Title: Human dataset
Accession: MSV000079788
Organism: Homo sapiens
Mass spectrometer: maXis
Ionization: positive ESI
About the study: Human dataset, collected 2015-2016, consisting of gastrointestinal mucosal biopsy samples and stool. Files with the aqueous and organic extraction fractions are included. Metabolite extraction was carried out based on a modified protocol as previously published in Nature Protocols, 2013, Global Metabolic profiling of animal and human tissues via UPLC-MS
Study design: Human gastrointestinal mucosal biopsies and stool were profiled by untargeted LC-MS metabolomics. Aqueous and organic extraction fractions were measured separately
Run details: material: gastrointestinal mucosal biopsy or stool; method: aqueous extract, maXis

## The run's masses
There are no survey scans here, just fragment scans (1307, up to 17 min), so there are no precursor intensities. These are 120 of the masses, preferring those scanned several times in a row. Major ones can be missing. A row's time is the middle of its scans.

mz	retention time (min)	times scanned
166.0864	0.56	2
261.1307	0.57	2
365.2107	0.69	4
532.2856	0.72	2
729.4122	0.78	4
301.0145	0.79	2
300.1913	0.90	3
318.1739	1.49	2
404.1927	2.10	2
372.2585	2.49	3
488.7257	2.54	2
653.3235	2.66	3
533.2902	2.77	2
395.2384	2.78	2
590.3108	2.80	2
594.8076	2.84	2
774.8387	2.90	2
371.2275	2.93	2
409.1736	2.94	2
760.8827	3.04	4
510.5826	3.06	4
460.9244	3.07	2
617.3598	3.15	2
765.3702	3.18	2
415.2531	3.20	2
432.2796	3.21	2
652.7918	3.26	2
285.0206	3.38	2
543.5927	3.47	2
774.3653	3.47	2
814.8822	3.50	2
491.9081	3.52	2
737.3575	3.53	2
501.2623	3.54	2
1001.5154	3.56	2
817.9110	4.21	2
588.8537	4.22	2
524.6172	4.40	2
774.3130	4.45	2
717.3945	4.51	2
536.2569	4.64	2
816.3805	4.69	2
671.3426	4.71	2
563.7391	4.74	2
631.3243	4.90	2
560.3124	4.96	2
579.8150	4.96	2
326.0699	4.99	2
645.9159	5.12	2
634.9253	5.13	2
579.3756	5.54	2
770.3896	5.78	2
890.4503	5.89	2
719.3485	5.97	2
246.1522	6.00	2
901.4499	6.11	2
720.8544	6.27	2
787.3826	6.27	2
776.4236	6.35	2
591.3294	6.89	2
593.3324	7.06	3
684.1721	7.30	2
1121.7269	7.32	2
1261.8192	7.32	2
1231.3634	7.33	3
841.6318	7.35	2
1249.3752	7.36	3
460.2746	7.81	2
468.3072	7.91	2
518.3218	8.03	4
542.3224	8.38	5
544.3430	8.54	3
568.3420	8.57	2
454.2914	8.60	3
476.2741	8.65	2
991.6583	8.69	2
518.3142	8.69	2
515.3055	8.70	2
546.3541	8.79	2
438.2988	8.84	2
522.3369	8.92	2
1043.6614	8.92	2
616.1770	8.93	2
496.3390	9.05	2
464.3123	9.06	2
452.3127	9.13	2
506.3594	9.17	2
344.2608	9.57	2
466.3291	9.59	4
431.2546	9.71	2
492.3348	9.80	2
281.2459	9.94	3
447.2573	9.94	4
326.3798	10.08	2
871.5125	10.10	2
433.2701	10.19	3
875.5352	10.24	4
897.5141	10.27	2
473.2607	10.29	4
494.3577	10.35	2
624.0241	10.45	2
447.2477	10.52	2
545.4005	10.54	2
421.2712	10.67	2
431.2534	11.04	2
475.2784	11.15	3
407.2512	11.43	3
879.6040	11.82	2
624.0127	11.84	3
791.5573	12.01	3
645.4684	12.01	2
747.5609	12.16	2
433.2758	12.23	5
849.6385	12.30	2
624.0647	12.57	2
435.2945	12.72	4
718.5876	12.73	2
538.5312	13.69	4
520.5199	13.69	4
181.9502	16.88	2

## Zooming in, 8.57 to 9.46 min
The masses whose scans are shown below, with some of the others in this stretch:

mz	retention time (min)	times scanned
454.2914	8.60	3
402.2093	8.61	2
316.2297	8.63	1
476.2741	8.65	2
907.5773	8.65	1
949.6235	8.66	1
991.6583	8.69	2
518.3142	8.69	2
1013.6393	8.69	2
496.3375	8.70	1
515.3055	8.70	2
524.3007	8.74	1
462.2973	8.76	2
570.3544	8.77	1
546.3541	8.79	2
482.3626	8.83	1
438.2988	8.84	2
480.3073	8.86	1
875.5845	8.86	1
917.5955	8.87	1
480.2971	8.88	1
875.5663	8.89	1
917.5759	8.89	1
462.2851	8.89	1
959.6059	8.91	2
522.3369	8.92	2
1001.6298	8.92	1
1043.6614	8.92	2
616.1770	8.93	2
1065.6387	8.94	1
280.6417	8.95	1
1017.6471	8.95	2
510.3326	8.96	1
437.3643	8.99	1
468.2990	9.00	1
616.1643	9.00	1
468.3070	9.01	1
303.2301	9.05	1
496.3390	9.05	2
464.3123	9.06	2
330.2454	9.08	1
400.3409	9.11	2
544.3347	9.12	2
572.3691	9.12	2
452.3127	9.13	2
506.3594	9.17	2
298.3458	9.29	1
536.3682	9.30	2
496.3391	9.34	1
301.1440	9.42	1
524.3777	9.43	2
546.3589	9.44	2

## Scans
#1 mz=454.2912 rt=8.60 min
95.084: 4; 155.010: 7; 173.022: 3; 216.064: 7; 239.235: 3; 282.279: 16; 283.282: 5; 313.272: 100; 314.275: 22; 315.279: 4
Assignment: lysophosphatidylethanolamine; LPE 16:0; C21H44NO7P; [M+H]+.
Peak formulas, by exact mass:
- m/z 95.084 C7H11+
- m/z 155.010 C3H8O5P+
- m/z 282.279 C18H36NO+
- m/z 313.272 C19H37O3+

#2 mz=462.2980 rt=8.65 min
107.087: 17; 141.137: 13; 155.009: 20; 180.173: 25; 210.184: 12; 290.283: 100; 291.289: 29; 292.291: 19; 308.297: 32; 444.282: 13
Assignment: Ion formula probably C23H45NO6P+. A better scan would help confirm this.

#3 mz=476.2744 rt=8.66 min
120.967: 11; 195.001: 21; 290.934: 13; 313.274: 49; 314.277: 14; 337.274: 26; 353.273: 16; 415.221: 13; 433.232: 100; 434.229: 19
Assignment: Comes out with scan 1, and together they fit one molecule, C21H44NO7P, as [M+H]+ there and [M+Na]+ here. Likely the lipid LPE 16:0 (C21H44NO7P, [M+Na]+). Confidence 0.76.
Peak formulas, by exact mass:
- m/z 313.274 C19H37O3+
- m/z 415.221 C19H37NaO6P+ (C2H7NO lost)
- m/z 433.232 C19H39NaO7P+ (C2H5N lost)
- m/z 434.229 C18H38NNaO7P+ (C3H6 lost)

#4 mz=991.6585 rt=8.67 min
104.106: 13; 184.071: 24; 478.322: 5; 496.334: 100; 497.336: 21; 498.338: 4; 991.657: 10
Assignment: Composition C48H101N2O14P2+; not identified further. Confidence 0.98. Likely class: Glycerophospholipids.
Peak formulas, by exact mass:
- m/z 104.106 C5H14NO+

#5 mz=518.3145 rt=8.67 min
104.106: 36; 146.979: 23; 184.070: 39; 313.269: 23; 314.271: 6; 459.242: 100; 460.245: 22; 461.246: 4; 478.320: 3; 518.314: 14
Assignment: Losses from the precursor: C3H9N to 459.242. By mass alone: 104.106 C5H14NO+. Possible markers: 104.106 (choline). No formula scored well. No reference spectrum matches.

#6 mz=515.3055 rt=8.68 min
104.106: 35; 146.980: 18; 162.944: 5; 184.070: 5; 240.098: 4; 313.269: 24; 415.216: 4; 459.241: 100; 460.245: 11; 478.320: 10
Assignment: Losses from the precursor: C4H8 to 459.241. By mass alone: 104.106 C5H14NO+. Possible markers: 104.106 (choline). No formula scored well. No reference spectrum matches.

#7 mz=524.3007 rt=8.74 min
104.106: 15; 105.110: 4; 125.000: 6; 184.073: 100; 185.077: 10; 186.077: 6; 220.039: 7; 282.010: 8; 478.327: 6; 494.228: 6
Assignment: C24H47NO9P+; most likely C24H46NO9P as [M+H]+. No structure assigned. Confidence 0.92. Likely class: Glycerophospholipids. A better scan would help confirm this.
Peak formulas, by exact mass:
- m/z 104.106 C5H14NO+
- m/z 125.000 C2H6O4P+
- m/z 184.073 C5H15NO4P+

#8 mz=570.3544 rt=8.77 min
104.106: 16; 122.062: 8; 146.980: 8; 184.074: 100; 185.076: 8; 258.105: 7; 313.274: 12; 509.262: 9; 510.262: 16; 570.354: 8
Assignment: Tentatively the lipid LPC 22:5 (C30H52NO7P, [M+H]+). Confidence 0.56.
Peak formulas, by exact mass:
- m/z 104.106 C5H14NO+
- m/z 184.074 C5H15NO4P+
- m/z 313.274 C19H37O3+
- m/z 570.354 precursor

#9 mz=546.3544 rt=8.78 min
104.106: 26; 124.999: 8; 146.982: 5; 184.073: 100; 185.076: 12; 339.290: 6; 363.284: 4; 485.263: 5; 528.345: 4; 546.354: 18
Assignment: Tentatively the lipid LPC 20:3 (C28H52NO7P, [M+H]+). Confidence 0.52.
Peak formulas, by exact mass:
- m/z 104.106 C5H14NO+
- m/z 124.999 C2H6O4P+
- m/z 184.073 C5H15NO4P+
- m/z 339.290 C21H39O3+
- m/z 528.345 C28H51NO6P+ (H2O lost)
- m/z 546.354 precursor

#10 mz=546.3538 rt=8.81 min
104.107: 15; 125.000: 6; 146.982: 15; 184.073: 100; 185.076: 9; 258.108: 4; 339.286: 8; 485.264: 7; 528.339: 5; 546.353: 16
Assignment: Tentatively the lipid LPC 20:3 (C28H52NO7P, [M+H]+). Confidence 0.51.
Peak formulas, by exact mass:
- m/z 104.107 C5H14NO+
- m/z 125.000 C2H6O4P+
- m/z 184.073 C5H15NO4P+
- m/z 258.108 C8H21NO6P+
- m/z 546.353 precursor

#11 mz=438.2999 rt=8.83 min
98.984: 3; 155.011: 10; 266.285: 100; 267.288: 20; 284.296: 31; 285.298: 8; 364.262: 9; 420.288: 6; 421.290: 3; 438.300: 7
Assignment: Level 3: C21H44NO6P | [M+H]+ | LPE O-16:1 or isomer.
Peak formulas, by exact mass:
- m/z 98.984 H4O4P+
- m/z 155.011 C3H8O5P+
- m/z 266.285 C18H36N+
- m/z 284.296 C18H38NO+
- m/z 364.262 C18H39NO4P+ (C3H6O2 lost)
- m/z 420.288 C21H43NO5P+ (H2O lost)
- m/z 438.300 precursor

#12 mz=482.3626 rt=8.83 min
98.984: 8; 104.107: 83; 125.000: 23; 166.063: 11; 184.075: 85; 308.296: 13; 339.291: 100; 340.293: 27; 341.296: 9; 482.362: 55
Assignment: Likely the lipid LPC O-16:0 (C24H52NO6P, [M+H]+). Confidence 0.75.
Peak formulas, by exact mass:
- m/z 98.984 H4O4P+
- m/z 104.107 C5H14NO+
- m/z 125.000 C2H6O4P+
- m/z 166.063 C5H13NO3P+
- m/z 339.291 C21H39O3+
- m/z 482.362 precursor

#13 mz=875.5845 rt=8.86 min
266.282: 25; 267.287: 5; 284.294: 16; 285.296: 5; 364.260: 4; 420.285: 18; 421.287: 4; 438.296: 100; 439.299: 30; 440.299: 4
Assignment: Appears at about the same time as scan 11, and together they fit one molecule, C21H44NO6P, as [M+H]+ there and [2M+H]+ here. That would make the ion C42H89N2O12P2+.
Peak formulas, by exact mass:
- m/z 266.282 C18H36N+
- m/z 284.294 C18H38NO+
- m/z 420.285 C21H43NO5P+

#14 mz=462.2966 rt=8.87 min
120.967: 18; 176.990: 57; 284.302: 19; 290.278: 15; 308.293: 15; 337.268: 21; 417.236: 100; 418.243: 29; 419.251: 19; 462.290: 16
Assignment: Ion formula probably C23H45NO6P+. A better scan would help confirm this.

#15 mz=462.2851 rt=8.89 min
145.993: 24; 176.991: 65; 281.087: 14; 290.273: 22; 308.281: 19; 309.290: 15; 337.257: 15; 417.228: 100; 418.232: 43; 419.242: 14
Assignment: Losses from the precursor: C2H7N to 417.228. No formula scored well. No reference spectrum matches.

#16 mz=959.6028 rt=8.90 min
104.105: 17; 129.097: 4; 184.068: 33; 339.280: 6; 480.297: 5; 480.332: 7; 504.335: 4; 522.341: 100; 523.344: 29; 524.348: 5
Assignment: Ion formula probably C46H93N2O14P2+. A better scan would help confirm this. Much of the strong signal is not assigned to this ion.

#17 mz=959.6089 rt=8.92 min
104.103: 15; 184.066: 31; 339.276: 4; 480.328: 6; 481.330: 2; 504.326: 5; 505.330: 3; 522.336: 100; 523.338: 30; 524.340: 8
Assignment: Ion formula probably C46H93N2O14P2+. A better scan would help confirm this. Much of the strong signal is not assigned to this ion.

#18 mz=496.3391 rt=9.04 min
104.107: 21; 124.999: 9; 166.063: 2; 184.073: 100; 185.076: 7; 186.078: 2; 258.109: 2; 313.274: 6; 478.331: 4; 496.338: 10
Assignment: Lipid: LPC 16:0 (C24H50NO7P, [M+H]+). Branching and the place of the chain on the backbone are not determined.
Peak formulas, by exact mass:
- m/z 104.107 C5H14NO+
- m/z 124.999 C2H6O4P+
- m/z 184.073 C5H15NO4P+
- m/z 313.274 C19H37O3+
- m/z 496.338 precursor

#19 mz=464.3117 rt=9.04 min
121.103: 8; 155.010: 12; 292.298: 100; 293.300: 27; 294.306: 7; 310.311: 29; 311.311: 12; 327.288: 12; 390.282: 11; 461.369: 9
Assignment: Likely the lipid LPE O-18:2 (C23H46NO6P, [M+H]+). Confidence 0.76.
Peak formulas, by exact mass:
- m/z 155.010 C3H8O5P+
- m/z 292.298 C20H38N+
- m/z 310.311 C20H40NO+
- m/z 327.288 C20H39O3+

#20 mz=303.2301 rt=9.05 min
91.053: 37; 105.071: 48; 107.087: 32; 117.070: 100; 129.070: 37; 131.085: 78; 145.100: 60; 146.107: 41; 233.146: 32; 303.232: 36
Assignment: Composition C20H31O2+; not identified further. Confidence 1.00.
Peak formulas, by exact mass:
- m/z 91.053 C7H7+
- m/z 105.071 C8H9+
- m/z 117.070 C9H9+
- m/z 129.070 C10H9+
- m/z 131.085 C10H11+
- m/z 145.100 C11H13+
- m/z 303.232 precursor

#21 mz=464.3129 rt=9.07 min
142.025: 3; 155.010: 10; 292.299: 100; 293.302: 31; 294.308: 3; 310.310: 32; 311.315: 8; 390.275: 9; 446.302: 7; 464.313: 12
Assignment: Lipid LPE O-18:2 (C23H46NO6P, [M+H]+), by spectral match.
Peak formulas, by exact mass:
- m/z 155.010 C3H8O5P+
- m/z 292.299 C20H38N+
- m/z 310.310 C20H40NO+
- m/z 390.275 C20H41NO4P+ (C3H6O2 lost)
- m/z 446.302 C23H45NO5P+ (H2O lost)
- m/z 464.313 precursor

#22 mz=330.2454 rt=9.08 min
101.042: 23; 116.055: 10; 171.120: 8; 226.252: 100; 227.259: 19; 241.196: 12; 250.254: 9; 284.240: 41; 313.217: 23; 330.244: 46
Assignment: Ion formula probably C18H36NO2S+. Confidence 0.80.
Peak formulas, by exact mass:
- m/z 101.042 C5H9S+
- m/z 171.120 C10H19S+
- m/z 226.252 C15H32N+
- m/z 241.196 C15H29S+ (C3H7NO2 lost)
- m/z 250.254 C17H32N+ (CH4O2S lost)
- m/z 284.240 C17H34NS+ (CH2O2 lost)
- m/z 313.217 C18H33O2S+ (NH3 lost)
- m/z 330.244 precursor

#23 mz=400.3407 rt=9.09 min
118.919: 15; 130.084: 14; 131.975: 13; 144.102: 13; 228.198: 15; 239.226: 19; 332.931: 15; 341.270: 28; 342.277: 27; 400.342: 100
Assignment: Composition C23H46NO4+; not identified further.

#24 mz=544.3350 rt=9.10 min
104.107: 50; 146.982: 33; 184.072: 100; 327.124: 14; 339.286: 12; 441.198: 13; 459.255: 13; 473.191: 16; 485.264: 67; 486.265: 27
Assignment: Ion formula probably C26H52NNaO7P+. Confidence 0.87. Likely class: Glycerophospholipids.
Peak formulas, by exact mass:
- m/z 104.107 C5H14NO+
- m/z 146.982 C2H5NaO4P+
- m/z 485.264 C23H43NaO7P+ (C3H9N lost)

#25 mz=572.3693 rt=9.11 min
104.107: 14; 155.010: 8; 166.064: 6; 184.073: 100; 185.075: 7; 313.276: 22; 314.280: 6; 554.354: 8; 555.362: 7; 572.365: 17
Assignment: Level 3: LPC 22:4 | C30H54NO7P | [M+H]+.
Peak formulas, by exact mass:
- m/z 104.107 C5H14NO+
- m/z 155.010 C3H8O5P+
- m/z 166.064 C12H8N+
- m/z 184.073 C5H15NO4P+
- m/z 572.365 precursor

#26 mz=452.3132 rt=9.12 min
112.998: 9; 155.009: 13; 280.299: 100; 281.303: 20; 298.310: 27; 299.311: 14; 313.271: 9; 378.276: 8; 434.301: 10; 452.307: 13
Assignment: Ion formula probably C22H47NO6P+. Confidence 0.80.
Peak formulas, by exact mass:
- m/z 155.009 C3H8O5P+
- m/z 280.299 C19H38N+
- m/z 298.310 C19H40NO+
- m/z 313.271 C19H37O3+
- m/z 378.276 C19H41NO4P+ (C3H6O2 lost)
- m/z 434.301 C22H45NO5P+ (H2O lost)

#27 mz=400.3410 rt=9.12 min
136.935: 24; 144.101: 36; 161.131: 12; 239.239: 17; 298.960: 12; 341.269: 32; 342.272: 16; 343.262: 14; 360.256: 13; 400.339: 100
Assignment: Composition C23H46NO4+; not identified further. Much of the strong signal is not assigned to this ion.

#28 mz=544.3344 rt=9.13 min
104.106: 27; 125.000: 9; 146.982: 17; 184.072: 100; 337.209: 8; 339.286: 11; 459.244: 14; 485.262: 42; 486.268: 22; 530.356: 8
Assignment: Ion formula probably C26H52NNaO7P+. Confidence 0.59.
Peak formulas, by exact mass:
- m/z 104.106 C5H14NO+
- m/z 146.982 C2H5NaO4P+
- m/z 339.286 C19H40NaO3+
- m/z 459.244 C21H41NaO7P+ (C5H11N lost)
- m/z 485.262 C23H43NaO7P+ (C3H9N lost)

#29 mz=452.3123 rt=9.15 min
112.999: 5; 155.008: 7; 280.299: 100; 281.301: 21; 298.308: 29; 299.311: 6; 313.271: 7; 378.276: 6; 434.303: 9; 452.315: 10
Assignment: Likely the lipid LPE O-17:1 (C22H46NO6P, [M+H]+). Confidence 0.86.
Peak formulas, by exact mass:
- m/z 112.999 CH6O4P+
- m/z 280.299 C19H38N+
- m/z 298.308 C19H40NO+
- m/z 313.271 C19H37O3+
- m/z 378.276 C19H41NO4P+ (C3H6O2 lost)
- m/z 434.303 C22H45NO5P+ (H2O lost)
- m/z 452.315 precursor

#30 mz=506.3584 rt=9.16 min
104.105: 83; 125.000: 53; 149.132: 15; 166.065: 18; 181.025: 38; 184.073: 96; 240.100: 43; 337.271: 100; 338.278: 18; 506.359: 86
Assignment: Tentatively the lipid LPC O-18:2 (C26H52NO6P, [M+H]+). Confidence 0.69.
Peak formulas, by exact mass:
- m/z 125.000 C2H6O4P+
- m/z 149.132 C11H17+
- m/z 166.065 C12H8N+
- m/z 181.025 C5H10O5P+
- m/z 184.073 C5H15NO4P+
- m/z 337.271 C21H37O3+
- m/z 506.359 precursor

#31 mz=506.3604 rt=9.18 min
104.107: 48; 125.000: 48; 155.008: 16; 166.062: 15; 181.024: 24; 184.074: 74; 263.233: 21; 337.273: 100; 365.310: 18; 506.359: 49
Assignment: Tentatively the lipid LPE O-21:2 (C26H52NO6P, [M+H]+). Confidence 0.55.
Peak formulas, by exact mass:
- m/z 104.107 C5H14NO+
- m/z 125.000 C2H6O4P+
- m/z 166.062 C5H13NO3P+
- m/z 184.074 C5H15NO4P+
- m/z 337.273 C21H37O3+
- m/z 506.359 precursor

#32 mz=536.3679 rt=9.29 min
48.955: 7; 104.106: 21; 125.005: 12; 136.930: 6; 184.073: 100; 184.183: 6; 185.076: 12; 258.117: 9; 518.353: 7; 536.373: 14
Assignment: Likely the lipid LPC 19:1 (C27H54NO7P, [M+H]+). Confidence 0.76.
Peak formulas, by exact mass:
- m/z 104.106 C5H14NO+
- m/z 184.073 C5H15NO4P+
- m/z 536.373 precursor

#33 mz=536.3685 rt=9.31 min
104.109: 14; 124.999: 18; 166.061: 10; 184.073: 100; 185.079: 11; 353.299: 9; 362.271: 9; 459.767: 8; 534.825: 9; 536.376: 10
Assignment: Likely the lipid LPC 19:1 (C27H54NO7P, [M+H]+). Confidence 0.76.
Peak formulas, by exact mass:
- m/z 124.999 C2H6O4P+
- m/z 166.061 C5H13NO3P+
- m/z 184.073 C5H15NO4P+
- m/z 536.376 precursor

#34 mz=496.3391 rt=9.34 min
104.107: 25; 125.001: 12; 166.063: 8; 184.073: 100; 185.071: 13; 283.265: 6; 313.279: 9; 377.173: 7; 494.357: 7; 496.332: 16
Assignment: [M+H]+ of LPC 16:0, C24H50NO7P (rule-based lipid annotation).
Peak formulas, by exact mass:
- m/z 104.107 C5H14NO+
- m/z 125.001 C2H6O4P+
- m/z 166.063 C5H13NO3P+
- m/z 184.073 C5H15NO4P+
- m/z 283.265 C18H35O2+

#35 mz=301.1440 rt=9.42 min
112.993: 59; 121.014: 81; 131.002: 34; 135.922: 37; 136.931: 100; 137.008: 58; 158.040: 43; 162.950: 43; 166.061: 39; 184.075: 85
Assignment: No formula scored well. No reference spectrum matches.

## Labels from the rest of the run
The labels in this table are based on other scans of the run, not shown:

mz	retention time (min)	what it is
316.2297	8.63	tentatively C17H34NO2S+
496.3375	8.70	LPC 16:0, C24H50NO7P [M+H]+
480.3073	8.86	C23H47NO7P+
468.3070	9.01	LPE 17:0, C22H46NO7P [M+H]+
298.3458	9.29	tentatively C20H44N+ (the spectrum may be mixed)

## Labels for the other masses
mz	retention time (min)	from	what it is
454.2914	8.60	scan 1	LPE 16:0, C21H44NO7P [M+H]+
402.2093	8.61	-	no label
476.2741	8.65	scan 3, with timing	probably [M+Na]+ of the molecule that gives 454.2914 (LPE 16:0)
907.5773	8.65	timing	probably [2M+H]+ of the molecule that gives 454.2914 (LPE 16:0)
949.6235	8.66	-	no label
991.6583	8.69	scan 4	C48H101N2O14P2+
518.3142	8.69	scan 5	no label
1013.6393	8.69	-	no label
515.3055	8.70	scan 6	no label
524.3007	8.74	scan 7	probably C24H46NO9P [M+H]+
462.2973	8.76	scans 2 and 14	tentatively C23H45NO6P+
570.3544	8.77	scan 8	tentatively LPC 22:5, C30H52NO7P [M+H]+
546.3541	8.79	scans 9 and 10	tentatively LPC 20:3, C28H52NO7P [M+H]+
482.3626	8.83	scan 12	likely LPC O-16:0, C24H52NO6P [M+H]+
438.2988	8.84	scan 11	tentatively LPE O-16:1 or an isomer, C21H44NO6P [M+H]+
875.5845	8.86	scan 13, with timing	probably [2M+H]+ of the molecule that gives 438.2988 (tentatively LPE O-16:1 or an isomer)
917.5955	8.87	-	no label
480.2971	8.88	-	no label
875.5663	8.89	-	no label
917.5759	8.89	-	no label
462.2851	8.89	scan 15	no label
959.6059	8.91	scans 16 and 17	tentatively C46H93N2O14P2+ (the spectrum may be mixed)
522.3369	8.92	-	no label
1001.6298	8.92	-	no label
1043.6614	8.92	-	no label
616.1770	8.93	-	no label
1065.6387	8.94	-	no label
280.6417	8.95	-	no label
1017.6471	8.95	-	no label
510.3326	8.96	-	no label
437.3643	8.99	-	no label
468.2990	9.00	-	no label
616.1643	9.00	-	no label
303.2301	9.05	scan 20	C20H31O2+
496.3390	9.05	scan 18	LPC 16:0, C24H50NO7P [M+H]+
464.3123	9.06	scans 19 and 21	likely LPE O-18:2, C23H46NO6P [M+H]+
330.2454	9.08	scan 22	tentatively C18H36NO2S+
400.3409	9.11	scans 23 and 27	probably C23H46NO4+
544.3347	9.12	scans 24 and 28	tentatively C26H52NNaO7P+
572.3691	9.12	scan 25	LPC 22:4, C30H54NO7P [M+H]+
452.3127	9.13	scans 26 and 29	likely LPE O-17:1, C22H46NO6P [M+H]+
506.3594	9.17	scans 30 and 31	tentatively LPC O-18:2, C26H52NO6P [M+H]+
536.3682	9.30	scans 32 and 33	likely LPC 19:1, C27H54NO7P [M+H]+
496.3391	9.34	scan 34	LPC 16:0, C24H50NO7P [M+H]+
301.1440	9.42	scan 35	no label
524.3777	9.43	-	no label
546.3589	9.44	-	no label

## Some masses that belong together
- At 8.60 min, 3 masses probably come from one molecule, LPE 16:0 (C21H44NO7P): 454.2914 [M+H]+, 476.2741 [M+Na]+ and 907.5773 [2M+H]+.
- At 8.84 min, 2 masses probably come from one molecule, tentatively LPE O-16:1 or an isomer (C21H44NO6P): 438.2988 [M+H]+ and 875.5845 [2M+H]+.